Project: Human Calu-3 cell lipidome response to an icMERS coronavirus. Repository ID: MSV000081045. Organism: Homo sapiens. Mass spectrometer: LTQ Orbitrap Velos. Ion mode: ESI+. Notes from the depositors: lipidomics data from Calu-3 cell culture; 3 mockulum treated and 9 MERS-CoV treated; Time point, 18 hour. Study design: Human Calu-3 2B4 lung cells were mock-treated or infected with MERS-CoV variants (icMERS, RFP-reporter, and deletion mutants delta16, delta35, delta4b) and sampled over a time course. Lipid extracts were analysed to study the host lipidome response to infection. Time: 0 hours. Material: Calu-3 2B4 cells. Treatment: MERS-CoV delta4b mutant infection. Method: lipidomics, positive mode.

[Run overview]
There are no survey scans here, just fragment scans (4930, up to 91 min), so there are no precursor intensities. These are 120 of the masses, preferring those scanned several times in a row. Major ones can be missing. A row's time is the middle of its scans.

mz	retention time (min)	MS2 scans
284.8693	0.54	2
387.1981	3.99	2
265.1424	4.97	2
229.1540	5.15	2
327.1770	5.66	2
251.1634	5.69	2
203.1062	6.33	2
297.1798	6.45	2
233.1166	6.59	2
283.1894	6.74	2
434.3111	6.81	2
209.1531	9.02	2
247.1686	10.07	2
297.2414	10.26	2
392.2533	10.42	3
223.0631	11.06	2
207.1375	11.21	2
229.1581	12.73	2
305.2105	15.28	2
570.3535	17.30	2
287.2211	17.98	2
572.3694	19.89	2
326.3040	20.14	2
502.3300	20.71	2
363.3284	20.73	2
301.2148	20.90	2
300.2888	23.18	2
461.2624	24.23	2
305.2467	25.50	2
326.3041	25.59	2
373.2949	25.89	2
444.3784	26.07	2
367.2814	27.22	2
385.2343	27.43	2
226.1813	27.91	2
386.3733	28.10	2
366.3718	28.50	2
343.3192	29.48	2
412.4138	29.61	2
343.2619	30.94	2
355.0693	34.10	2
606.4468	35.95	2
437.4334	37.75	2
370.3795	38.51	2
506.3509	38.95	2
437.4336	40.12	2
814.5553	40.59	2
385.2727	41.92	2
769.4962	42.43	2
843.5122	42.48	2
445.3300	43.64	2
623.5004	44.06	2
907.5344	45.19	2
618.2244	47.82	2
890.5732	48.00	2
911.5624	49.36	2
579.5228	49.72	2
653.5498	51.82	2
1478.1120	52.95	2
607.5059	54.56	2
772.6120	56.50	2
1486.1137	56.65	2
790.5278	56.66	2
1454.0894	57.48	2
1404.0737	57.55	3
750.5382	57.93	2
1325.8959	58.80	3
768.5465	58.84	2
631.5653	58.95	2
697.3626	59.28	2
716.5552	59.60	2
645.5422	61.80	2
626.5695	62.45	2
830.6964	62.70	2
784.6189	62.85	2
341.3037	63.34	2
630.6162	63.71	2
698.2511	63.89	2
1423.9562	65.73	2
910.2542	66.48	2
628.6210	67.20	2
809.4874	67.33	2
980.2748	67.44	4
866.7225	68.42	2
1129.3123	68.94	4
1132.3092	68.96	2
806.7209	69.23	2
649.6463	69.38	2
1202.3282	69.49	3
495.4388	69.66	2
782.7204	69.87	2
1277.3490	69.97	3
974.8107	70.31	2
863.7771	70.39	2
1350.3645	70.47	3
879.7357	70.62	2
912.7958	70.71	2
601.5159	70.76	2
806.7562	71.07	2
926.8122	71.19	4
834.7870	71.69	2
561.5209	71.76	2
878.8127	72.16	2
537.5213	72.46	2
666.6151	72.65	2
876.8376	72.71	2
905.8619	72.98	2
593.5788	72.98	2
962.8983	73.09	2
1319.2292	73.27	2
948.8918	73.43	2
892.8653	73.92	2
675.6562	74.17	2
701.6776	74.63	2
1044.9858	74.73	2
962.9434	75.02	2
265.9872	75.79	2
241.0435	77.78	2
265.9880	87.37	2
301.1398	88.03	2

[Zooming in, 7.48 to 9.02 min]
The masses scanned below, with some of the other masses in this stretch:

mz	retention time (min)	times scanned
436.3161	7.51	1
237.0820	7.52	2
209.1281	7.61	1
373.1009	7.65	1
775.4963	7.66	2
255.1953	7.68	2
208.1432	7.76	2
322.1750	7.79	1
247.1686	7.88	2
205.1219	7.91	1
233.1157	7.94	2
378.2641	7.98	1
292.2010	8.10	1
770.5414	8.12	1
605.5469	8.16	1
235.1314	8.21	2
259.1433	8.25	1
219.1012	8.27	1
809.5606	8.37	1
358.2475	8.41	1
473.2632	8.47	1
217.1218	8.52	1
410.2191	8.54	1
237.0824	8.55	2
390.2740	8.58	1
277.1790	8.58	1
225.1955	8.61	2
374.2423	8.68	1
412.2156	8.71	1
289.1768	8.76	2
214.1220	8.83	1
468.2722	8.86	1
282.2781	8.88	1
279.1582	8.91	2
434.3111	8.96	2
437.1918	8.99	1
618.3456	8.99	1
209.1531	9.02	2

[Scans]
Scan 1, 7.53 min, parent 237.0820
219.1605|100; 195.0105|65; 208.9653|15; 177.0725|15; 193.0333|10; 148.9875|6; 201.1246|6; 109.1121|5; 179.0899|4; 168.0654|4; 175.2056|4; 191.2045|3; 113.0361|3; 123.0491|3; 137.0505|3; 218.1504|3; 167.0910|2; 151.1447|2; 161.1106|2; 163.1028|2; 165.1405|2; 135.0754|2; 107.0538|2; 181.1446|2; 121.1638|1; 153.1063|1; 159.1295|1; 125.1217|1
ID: Likely inorganic or metal-containing ion. This scan alone may not settle the call.

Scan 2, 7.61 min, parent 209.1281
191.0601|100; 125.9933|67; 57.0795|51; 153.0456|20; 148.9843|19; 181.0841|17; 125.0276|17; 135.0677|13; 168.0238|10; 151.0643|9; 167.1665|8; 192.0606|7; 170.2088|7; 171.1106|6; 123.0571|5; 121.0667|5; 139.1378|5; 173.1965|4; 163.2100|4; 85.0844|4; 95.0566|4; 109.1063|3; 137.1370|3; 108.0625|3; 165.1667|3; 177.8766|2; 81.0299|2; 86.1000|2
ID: Ion formula probably C11H17N2O2+. This scan alone may not settle the call. Some main peaks are unassigned, so the spectrum may be mixed.

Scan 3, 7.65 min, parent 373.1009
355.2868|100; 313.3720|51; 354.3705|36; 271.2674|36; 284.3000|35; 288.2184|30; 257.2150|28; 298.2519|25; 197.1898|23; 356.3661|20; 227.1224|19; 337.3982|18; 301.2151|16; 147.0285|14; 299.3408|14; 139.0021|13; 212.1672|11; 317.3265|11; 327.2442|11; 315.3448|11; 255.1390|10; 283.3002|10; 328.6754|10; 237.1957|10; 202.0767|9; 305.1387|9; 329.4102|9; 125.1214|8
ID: No confident match or formula.

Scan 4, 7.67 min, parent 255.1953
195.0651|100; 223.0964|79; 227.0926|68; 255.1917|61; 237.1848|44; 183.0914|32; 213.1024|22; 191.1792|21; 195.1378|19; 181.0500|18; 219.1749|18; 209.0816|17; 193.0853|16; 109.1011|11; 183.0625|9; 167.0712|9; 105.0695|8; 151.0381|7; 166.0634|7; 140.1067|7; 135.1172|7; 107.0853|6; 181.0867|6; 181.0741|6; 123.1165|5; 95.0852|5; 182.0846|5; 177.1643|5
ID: Neutral losses: H2O to 237.1848, 2 H2O to 219.1749, CH2O2 + H2O to 191.1792. By mass alone: 135.1172 C10H15+, 123.1165 C9H15+, 109.1011 C8H13+, 107.0853 C8H11+, 95.0852 C7H11+.

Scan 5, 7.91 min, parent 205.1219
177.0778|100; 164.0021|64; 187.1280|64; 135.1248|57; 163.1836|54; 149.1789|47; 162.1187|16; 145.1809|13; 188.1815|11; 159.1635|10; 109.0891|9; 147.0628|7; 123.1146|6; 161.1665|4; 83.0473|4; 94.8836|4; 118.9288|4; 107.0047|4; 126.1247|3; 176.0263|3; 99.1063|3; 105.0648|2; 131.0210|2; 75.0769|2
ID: Ion formula probably C13H17O2+. This scan alone may not settle the call. Some main peaks are unassigned, so the spectrum may be mixed.

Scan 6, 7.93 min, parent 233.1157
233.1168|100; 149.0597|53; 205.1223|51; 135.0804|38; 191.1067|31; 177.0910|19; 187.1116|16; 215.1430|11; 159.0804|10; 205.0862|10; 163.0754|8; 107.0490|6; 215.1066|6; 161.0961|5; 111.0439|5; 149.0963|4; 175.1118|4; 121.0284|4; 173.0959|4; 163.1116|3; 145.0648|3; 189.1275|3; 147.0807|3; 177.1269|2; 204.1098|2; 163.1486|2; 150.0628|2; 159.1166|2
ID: Ion formula C14H17O3+; adduct and structure open.
Assigned peaks:
- 233.1168: C14H17O3+ (precursor)
- 215.1066: C14H15O2+ (H2O lost)
- 205.1223: C13H17O2+ (CO lost)
- 205.0862: C12H13O3+ (C2H4 lost)
- 191.1067: C12H15O2+ (C2H2O lost)
- 189.1275: C13H17O+ (CO2 lost)
- 187.1116: C13H15O+ (CH2O2 lost)
- 177.0910: C11H13O2+ (C3H4O lost)
- 175.1118: C12H15O+ (C2H2O2 lost)
- 173.0959: C12H13O+ (C2H4O2 lost)
- 163.1116: C11H15O+ (C3H2O2 lost)
- 163.0754: C10H11O2+ (C4H6O lost)
- 161.0961: C11H13O+ (C3H4O2 lost)
- 159.0804: C11H11O+ (C3H6O2 lost)
- 149.0963: C10H13O+ (C4H4O2 lost)
- 149.0597: C9H9O2+ (C5H8O lost)
- 147.0807: C10H11O+ (C4H6O2 lost)
- 145.0648: C10H9O+ (C4H8O2 lost)
- 135.0804: C9H11O+ (C5H6O2 lost)
- 121.0284: C7H5O2+
- 111.0439: C6H7O2+
- 107.0490: C7H7O+

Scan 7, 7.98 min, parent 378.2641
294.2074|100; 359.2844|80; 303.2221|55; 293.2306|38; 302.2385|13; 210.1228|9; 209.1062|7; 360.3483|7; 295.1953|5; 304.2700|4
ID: Ion formula probably C23H32N5+. Another ion of the same compound would help confirm this.

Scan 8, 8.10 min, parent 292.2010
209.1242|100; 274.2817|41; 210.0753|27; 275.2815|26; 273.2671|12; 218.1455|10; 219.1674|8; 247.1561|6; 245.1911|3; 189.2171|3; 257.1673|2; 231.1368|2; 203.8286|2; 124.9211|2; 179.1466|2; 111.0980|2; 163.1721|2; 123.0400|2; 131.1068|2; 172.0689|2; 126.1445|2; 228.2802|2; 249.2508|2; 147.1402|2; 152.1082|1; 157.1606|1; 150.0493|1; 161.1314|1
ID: Ion formula C16H26N3O2+; adduct and structure open. This scan alone may not settle the call. Some main peaks are unassigned, so the spectrum may be mixed.

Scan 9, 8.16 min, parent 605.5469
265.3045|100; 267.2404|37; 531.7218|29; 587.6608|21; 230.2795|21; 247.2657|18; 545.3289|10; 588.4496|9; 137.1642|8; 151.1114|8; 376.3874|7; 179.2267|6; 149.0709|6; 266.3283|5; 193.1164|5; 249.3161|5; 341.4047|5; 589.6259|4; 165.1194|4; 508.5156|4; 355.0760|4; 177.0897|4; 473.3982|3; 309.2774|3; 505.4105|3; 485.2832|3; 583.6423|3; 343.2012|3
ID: Ion formula probably C39H73O4+. This scan alone may not settle the call. Some main peaks are unassigned, so the spectrum may be mixed.

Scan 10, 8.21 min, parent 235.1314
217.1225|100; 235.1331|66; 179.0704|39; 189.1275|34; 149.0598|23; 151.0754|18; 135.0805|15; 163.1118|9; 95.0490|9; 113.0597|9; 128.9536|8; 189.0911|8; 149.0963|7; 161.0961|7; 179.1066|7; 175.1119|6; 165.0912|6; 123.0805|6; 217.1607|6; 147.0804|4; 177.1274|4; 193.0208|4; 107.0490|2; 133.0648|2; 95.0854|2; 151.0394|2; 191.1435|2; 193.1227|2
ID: Likely formula C14H18O3 ([M+H]+, ion C14H19O3+).
Possible structures for C14H18O3 [M+H]+ (probability):
- CCOc1ccc(C2(C(=O)O)CC2(C)C)cc1: 0.06
- 3-(4-ethoxyphenyl)-4-methylpent-2-enoic acid, CCOc1ccc(C(=CC(=O)O)C(C)C)cc1: 0.04
- other: 0.90
Assigned peaks:
- 235.1331: C14H19O3+ (precursor)
- 217.1225: C14H17O2+ (H2O lost)
- 189.1275: C13H17O+ (CH2O2 lost)
- 189.0911: C12H13O2+ (C2H6O lost)
- 179.1066: C11H15O2+ (C3H4O lost)
- 179.0704: C10H11O3+ (C4H8 lost)
- 177.1274: C12H17O+ (C2H2O2 lost)
- 175.1119: C12H15O+ (C2H4O2 lost)
- 165.0912: C10H13O2+ (C4H6O lost)
- 163.1118: C11H15O+ (C3H4O2 lost)
- 161.0961: C11H13O+ (C3H6O2 lost)
- 151.0754: C9H11O2+ (C5H8O lost)
- 149.0963: C10H13O+ (C4H6O2 lost)
- 149.0598: C9H9O2+ (C5H10O lost)
- 147.0804: C10H11O+ (C4H8O2 lost)
- 135.0805: C9H11O+
- 123.0805: C8H11O+
- 113.0597: C6H9O2+
- 95.0490: C6H7O+

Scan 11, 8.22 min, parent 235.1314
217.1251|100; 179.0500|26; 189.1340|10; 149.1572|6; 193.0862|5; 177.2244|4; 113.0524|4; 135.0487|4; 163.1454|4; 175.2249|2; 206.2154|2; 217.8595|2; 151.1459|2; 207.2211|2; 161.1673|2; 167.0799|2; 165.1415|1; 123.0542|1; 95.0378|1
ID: Ion formula C14H19O3+; adduct and structure open. This scan alone may not settle the call. Some main peaks are unassigned, so the spectrum may be mixed.

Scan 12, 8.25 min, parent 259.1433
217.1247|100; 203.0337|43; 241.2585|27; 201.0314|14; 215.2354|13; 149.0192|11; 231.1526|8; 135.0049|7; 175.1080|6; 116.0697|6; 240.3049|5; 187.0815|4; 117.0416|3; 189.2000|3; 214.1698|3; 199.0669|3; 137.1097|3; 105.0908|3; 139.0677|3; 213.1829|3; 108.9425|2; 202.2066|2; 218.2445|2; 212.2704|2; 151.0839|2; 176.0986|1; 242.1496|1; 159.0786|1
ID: Ion formula C15H19N2O2+; adduct and structure open. This scan alone may not settle the call. Some main peaks are unassigned, so the spectrum may be mixed.

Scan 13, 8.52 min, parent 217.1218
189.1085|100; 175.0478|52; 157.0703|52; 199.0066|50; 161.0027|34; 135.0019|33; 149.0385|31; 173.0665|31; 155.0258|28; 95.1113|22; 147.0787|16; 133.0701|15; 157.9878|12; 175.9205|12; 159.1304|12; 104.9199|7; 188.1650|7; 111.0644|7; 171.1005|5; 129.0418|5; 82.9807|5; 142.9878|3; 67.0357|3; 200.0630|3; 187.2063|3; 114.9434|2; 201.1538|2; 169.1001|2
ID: Ion formula probably C14H17O2+. This scan alone may not settle the call. Some main peaks are unassigned, so the spectrum may be mixed.

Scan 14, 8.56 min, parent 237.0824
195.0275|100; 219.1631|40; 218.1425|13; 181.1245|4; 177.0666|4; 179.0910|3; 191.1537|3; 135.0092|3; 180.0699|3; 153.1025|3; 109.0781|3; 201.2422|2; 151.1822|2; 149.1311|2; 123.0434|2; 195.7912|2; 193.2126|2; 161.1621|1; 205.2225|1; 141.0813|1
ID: Likely inorganic or metal-containing ion. This scan alone may not settle the call.

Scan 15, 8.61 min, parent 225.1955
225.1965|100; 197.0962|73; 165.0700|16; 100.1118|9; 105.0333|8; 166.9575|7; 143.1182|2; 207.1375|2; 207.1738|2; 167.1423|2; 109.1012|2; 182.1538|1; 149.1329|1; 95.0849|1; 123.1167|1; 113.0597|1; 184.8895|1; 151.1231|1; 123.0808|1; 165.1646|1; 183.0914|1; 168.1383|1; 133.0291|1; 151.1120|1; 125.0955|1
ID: Ion formula probably C13H25N2O+. This spectrum alone may not be enough to confirm it.

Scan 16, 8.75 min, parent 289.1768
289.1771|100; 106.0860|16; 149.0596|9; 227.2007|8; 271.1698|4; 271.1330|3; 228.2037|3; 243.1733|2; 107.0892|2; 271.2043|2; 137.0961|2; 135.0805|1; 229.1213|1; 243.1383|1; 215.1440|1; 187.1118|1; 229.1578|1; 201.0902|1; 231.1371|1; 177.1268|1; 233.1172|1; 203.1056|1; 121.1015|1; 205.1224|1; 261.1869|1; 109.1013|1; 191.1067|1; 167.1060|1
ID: Neutral losses: CH2O2 to 243.1733. By mass alone: 137.0961 C9H13O+, 135.0805 C9H11O+, 121.1015 C9H13+, 106.0860 C4H12NO2+.

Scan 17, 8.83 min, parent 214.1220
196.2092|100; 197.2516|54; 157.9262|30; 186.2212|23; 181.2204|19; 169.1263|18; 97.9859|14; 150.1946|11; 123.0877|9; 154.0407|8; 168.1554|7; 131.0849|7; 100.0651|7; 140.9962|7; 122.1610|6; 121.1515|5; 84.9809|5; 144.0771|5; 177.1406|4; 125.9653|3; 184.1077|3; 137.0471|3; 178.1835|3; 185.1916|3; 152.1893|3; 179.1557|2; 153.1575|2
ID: Ion formula C14H16NO+; adduct and structure open. This scan alone may not settle the call. Some main peaks are unassigned, so the spectrum may be mixed.

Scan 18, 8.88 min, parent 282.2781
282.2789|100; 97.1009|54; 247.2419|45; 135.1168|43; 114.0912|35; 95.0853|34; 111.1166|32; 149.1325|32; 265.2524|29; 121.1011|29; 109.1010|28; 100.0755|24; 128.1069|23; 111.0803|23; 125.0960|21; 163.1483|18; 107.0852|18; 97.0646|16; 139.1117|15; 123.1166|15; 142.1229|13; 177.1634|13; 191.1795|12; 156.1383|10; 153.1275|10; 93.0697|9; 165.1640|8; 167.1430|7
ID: Lipid FA 18:1 amide (C18H35NO, [M+H]+), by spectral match. Double-bond position and branching are not determined.
Assigned peaks:
- 282.2789: C18H36NO+ (precursor)
- 265.2524: C18H33O+ (NH3 lost)
- 247.2419: C18H31+ (H2O + NH3 lost)
- 167.1430: C11H19O+
- 165.1640: C12H21+
- 156.1383: C9H18NO+
- 153.1275: C10H17O+
- 149.1325: C11H17+
- 142.1229: C8H16NO+
- 139.1117: C9H15O+
- 135.1168: C10H15+
- 128.1069: C7H14NO+
- 125.0960: C8H13O+
- 123.1166: C9H15+
- 121.1011: C9H13+
- 114.0912: C6H12NO+
- 111.1166: C8H15+
- 111.0803: C7H11O+
- 109.1010: C8H13+
- 107.0852: C8H11+
- 100.0755: C5H10NO+
- 97.1009: C7H13+
- 97.0646: C6H9O+
- 95.0853: C7H11+
- 93.0697: C7H9+

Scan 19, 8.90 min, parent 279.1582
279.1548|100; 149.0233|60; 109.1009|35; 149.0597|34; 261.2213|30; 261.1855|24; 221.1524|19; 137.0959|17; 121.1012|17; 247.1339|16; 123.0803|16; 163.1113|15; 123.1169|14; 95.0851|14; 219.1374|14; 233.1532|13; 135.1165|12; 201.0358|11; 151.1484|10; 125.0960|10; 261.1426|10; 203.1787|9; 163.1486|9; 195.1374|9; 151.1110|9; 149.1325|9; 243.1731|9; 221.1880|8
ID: Likely formula C16H22O4 ([M+H]+, ion C16H23O4+).
Possible structures for C16H22O4 [M+H]+ (probability):
- Dibutyl phthalate, CCCCOC(=O)c1ccccc1C(=O)OCCCC: 0.15
- Octyl hydrogen phthalate, CCCCCCCCOC(=O)c1ccccc1C(=O)O: 0.04
- other: 0.81
Assigned peaks:
- 247.1339: C15H19O3+ (CH4O lost)
- 233.1532: C15H21O2+ (CH2O2 lost)
- 219.1374: C14H19O2+ (C2H4O2 lost)
- 195.1374: C12H19O2+ (C4H4O2 lost)
- 163.1486: C12H19+
- 163.1113: C11H15O+
- 151.1484: C11H19+
- 151.1110: C10H15O+
- 149.1325: C11H17+
- 149.0597: C9H9O2+
- 149.0233: C8H5O3+
- 137.0959: C9H13O+
- 135.1165: C10H15+
- 125.0960: C8H13O+
- 123.1169: C9H15+
- 123.0803: C8H11O+
- 121.1012: C9H13+
- 109.1009: C8H13+
- 95.0851: C7H11+

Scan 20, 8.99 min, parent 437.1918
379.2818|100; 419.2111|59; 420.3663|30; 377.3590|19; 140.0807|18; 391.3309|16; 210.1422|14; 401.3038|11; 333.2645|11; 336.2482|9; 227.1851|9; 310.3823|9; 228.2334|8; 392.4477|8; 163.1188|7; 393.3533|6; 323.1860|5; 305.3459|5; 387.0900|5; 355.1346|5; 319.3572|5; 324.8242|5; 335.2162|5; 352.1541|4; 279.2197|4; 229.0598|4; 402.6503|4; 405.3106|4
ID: Ion formula probably C24H30NaO6+. This scan alone may not settle the call. Some main peaks are unassigned, so the spectrum may be mixed.

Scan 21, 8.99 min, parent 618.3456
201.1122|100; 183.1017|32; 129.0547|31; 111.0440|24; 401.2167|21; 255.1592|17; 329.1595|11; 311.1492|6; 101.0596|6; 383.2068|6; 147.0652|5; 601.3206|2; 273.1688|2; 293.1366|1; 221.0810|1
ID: Tentatively (AA-BD)3 cyclic, O=C1CCCCC(=O)OCCCCOC(=O)CCCCC(=O)OCCCCOC(=O)CCCCC(=O)OCCCCO1 (C30H48O12, [M+NH4]+).
Possible structures for C30H48O12 [M+NH4]+ (probability):
- (AA-BD)3 cyclic, O=C1CCCCC(=O)OCCCCOC(=O)CCCCC(=O)OCCCCOC(=O)CCCCC(=O)OCCCCO1: 0.67
- other: 0.33
Assigned peaks:
- 401.2167: C20H33O8+
- 383.2068: C20H31O7+
- 329.1595: C16H25O7+
- 311.1492: C16H23O6+
- 255.1592: C14H23O4+
- 201.1122: C10H17O4+
- 183.1017: C10H15O3+
- 147.0652: C6H11O4+
- 129.0547: C6H9O3+
- 111.0440: C6H7O2+
- 101.0596: C5H9O2+

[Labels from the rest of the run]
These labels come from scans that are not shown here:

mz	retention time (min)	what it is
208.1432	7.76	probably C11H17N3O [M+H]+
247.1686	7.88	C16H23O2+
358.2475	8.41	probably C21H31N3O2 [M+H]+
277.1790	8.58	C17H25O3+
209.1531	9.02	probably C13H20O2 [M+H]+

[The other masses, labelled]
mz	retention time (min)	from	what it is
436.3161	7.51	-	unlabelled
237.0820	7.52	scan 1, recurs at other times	probably an inorganic or metal-containing ion (perhaps background, or a peak's tail)
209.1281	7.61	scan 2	tentatively C11H17N2O2+ (the spectrum may be mixed)
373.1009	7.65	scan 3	unlabelled
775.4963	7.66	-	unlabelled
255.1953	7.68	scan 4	unlabelled
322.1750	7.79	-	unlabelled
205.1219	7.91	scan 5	tentatively C13H17O2+ (the spectrum may be mixed)
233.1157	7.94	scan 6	C14H17O3+
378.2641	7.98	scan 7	tentatively C23H32N5+
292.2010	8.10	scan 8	probably C16H26N3O2+ (the spectrum may be mixed)
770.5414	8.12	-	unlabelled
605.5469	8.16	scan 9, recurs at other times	tentatively C39H73O4+ (the spectrum may be mixed) (perhaps background, or a peak's tail)
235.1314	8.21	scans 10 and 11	probably C14H18O3 [M+H]+
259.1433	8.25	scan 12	probably C15H19N2O2+ (the spectrum may be mixed)
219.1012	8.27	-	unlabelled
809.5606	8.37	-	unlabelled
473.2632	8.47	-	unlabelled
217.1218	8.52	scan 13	tentatively C14H17O2+ (the spectrum may be mixed)
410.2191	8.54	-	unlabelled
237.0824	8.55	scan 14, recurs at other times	probably an inorganic or metal-containing ion (perhaps background, or a peak's tail)
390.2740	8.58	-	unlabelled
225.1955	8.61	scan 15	tentatively C13H25N2O+
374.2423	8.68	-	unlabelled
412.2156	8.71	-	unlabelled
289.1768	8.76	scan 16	unlabelled
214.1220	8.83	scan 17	probably C14H16NO+ (the spectrum may be mixed)
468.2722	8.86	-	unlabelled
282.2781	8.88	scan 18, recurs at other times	putatively FA 18:1 amide, C18H35NO [M+H]+, usually a lab contaminant (perhaps background, or a peak's tail)
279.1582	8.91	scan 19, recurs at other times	probably C16H22O4 [M+H]+ (perhaps background, or a peak's tail)
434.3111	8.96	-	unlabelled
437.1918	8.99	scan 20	tentatively C24H30NaO6+ (the spectrum may be mixed)
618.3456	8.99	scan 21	tentatively (AA-BD)3 cyclic, C30H48O12 [M+NH4]+, usually a lab contaminant